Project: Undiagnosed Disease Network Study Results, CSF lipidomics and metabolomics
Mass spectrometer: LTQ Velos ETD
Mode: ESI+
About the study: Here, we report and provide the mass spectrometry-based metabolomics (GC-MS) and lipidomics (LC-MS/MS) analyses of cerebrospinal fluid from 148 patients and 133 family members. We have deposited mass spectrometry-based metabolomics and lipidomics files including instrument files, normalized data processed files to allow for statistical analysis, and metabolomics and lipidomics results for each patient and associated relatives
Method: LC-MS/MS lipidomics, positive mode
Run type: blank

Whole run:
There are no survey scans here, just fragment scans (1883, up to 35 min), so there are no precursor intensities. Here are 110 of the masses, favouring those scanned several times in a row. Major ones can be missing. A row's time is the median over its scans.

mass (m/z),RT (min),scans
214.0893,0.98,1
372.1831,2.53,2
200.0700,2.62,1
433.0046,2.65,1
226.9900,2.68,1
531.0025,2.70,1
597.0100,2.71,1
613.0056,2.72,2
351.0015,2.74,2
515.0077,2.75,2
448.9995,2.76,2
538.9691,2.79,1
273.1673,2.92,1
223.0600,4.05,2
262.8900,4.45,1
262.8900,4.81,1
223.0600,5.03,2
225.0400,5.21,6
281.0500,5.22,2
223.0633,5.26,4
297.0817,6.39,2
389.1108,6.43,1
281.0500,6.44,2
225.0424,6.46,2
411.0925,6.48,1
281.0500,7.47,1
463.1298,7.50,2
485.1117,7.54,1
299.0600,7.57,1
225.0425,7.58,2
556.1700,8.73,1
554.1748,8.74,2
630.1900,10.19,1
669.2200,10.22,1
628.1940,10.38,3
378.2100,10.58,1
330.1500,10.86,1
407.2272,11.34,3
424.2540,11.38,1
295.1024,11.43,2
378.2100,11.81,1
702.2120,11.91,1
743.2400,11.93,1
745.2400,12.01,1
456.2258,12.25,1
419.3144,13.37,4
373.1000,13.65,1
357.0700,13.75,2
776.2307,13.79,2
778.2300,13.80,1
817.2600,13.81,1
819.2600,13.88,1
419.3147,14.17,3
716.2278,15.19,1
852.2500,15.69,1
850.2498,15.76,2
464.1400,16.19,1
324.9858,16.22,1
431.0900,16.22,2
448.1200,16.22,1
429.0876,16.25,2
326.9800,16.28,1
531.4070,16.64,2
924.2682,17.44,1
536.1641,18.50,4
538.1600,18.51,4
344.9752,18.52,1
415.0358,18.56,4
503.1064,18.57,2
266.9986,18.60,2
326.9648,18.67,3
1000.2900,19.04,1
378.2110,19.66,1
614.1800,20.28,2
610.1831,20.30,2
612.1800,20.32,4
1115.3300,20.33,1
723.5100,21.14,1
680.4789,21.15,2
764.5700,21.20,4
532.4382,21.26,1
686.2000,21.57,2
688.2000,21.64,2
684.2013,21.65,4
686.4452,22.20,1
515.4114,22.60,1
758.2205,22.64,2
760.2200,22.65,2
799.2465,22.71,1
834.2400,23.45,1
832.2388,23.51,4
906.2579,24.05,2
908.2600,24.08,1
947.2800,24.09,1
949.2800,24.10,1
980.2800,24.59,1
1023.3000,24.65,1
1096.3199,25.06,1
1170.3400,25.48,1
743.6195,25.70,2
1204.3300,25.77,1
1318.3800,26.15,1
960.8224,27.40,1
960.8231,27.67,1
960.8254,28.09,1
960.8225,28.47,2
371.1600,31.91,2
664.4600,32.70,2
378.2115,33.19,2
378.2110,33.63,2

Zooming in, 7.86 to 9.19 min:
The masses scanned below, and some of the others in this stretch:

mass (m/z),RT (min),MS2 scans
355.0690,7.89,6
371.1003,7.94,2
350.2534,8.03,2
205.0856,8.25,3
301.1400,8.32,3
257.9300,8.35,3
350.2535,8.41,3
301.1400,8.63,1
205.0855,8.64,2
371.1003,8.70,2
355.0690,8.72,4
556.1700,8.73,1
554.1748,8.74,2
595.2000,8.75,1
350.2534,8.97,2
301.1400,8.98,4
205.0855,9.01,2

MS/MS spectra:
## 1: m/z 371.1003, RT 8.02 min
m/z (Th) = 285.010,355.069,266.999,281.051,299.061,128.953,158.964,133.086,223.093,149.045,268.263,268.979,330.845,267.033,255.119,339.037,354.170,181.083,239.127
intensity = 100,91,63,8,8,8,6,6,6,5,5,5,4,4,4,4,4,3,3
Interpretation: Likely siloxane background ion. A better scan would help confirm this.

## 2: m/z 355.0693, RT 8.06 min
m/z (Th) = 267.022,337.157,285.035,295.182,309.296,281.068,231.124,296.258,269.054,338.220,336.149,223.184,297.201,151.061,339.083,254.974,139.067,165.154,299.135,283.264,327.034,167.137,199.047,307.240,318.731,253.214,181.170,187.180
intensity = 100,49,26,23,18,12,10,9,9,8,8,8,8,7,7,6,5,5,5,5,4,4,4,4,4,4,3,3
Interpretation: Likely siloxane background ion. A better scan would help confirm this.

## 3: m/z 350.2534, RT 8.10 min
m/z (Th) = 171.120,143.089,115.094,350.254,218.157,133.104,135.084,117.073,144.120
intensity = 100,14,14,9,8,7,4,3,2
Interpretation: Formula candidates: C21H36NOS+, score 0.42. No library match.

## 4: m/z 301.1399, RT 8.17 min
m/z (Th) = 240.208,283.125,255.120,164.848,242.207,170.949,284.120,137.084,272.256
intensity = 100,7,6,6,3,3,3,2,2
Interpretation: The ion is C16H22NaO4+. Another ion of the same compound would help confirm this.

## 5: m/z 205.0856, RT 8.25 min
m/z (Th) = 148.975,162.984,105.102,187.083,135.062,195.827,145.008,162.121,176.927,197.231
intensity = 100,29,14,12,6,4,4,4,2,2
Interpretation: Tentative composition C12H13O3+. A better scan would help confirm this. Much of the strong signal is not assigned to this ion.

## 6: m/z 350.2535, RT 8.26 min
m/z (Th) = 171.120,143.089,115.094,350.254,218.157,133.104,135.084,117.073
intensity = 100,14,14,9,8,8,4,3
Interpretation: Formula candidates: C21H36NOS+, score 0.43. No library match.

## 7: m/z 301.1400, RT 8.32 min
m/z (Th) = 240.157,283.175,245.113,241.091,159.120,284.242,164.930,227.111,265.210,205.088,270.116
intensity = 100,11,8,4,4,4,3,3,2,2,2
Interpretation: The ion is C16H22NaO4+. Another ion of the same compound would help confirm this.

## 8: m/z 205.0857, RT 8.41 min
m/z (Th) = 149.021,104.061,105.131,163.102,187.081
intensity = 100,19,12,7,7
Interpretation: Tentative composition C12H13O3+. Much of the strong signal is not assigned to this ion.

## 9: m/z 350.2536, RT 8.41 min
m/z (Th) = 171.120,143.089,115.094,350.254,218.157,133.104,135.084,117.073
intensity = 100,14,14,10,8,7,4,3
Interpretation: Formula candidates: C21H36NOS+, score 0.36. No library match.

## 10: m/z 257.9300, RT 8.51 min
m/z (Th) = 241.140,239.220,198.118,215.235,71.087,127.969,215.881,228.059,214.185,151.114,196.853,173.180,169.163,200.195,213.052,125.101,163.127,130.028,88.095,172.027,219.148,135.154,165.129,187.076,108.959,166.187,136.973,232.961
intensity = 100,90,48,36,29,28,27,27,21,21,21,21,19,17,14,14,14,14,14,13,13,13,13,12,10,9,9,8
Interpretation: No formula scored well. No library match.

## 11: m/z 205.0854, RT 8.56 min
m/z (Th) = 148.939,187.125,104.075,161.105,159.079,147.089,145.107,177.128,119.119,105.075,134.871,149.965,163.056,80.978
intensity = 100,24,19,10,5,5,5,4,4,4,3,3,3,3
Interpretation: Tentative composition C12H13O3+. A better scan would help confirm this. Much of the strong signal is not assigned to this ion.

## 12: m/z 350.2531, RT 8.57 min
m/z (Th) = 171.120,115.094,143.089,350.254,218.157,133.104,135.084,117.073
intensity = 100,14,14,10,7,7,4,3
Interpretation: Formula candidates: C21H36NOS+, score 0.56. The first would be C21H35NOS as [M+H]+. Assuming C21H36NOS+: fragment formulas: 218.157 C11H24NOS+, 171.120 C10H19S+, 143.089 C8H15S+, 135.084 C6H15OS+, 133.104 C7H17S+. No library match.

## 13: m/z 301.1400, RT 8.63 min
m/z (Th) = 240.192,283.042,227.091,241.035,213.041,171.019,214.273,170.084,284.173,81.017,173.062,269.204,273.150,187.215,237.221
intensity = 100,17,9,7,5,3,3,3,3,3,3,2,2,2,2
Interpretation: Tentative composition C16H22NaO4+. A better scan would help confirm this.

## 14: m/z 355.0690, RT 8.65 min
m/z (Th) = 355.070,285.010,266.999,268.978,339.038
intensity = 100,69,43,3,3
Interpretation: Likely siloxane background ion.

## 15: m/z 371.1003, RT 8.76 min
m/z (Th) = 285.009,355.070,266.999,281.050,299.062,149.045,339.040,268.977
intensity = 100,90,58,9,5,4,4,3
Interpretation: Likely siloxane background ion. A better scan would help confirm this.

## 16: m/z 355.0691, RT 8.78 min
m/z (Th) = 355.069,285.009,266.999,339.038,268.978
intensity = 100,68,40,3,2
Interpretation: Likely siloxane background ion.

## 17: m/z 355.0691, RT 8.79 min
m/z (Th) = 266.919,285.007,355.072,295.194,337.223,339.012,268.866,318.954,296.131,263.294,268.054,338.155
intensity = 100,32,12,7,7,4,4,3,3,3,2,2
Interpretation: Likely siloxane background ion. A better scan would help confirm this.

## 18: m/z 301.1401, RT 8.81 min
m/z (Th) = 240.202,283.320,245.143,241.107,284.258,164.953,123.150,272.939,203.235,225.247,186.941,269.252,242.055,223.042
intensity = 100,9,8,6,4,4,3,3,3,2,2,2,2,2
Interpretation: Tentative composition C16H22NaO4+. A better scan would help confirm this.

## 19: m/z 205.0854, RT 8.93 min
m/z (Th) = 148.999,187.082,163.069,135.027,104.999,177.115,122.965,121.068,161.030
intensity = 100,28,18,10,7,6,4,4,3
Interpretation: Tentative composition C12H13O3+. A better scan would help confirm this. Much of the strong signal is not assigned to this ion.

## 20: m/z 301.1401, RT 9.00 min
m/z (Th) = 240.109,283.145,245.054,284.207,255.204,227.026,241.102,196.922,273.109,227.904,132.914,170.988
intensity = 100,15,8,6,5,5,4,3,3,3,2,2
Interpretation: The ion is C16H22NaO4+. Another ion of the same compound would help confirm this.

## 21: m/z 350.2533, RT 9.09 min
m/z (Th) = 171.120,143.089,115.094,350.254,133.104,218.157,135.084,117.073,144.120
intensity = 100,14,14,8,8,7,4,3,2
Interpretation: Formula candidates: C21H36NOS+, score 0.45. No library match.

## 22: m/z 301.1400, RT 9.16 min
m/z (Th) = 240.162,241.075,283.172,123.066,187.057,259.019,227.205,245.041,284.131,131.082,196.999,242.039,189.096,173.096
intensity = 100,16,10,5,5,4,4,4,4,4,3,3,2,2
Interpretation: The ion is C16H22NaO4+. Another ion of the same compound would help confirm this.

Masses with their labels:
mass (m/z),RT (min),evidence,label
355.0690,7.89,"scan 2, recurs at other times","probably a siloxane background ion (perhaps background, or a peak's tail)"
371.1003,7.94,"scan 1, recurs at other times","probably a siloxane background ion (perhaps background, or a peak's tail)"
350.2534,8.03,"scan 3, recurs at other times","unassigned (perhaps background, or a peak's tail)"
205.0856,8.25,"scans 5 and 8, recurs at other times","tentatively C12H13O3+ (the spectrum may be mixed) (perhaps background, or a peak's tail)"
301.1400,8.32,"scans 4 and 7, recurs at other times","probably C16H22NaO4+ (perhaps background, or a peak's tail)"
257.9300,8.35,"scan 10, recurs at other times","unassigned (perhaps background, or a peak's tail)"
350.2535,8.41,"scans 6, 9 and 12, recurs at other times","unassigned (perhaps background, or a peak's tail)"
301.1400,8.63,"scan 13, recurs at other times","tentatively C16H22NaO4+ (perhaps background, or a peak's tail)"
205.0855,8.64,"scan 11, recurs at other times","tentatively C12H13O3+ (the spectrum may be mixed) (perhaps background, or a peak's tail)"
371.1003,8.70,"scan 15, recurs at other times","probably a siloxane background ion (perhaps background, or a peak's tail)"
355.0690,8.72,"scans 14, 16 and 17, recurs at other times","probably a siloxane background ion (perhaps background, or a peak's tail)"
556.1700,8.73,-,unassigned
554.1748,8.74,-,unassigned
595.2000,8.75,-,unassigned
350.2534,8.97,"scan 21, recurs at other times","unassigned (perhaps background, or a peak's tail)"
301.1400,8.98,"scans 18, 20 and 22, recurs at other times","tentatively C16H22NaO4+ (perhaps background, or a peak's tail)"
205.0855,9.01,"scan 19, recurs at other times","tentatively C12H13O3+ (the spectrum may be mixed) (perhaps background, or a peak's tail)"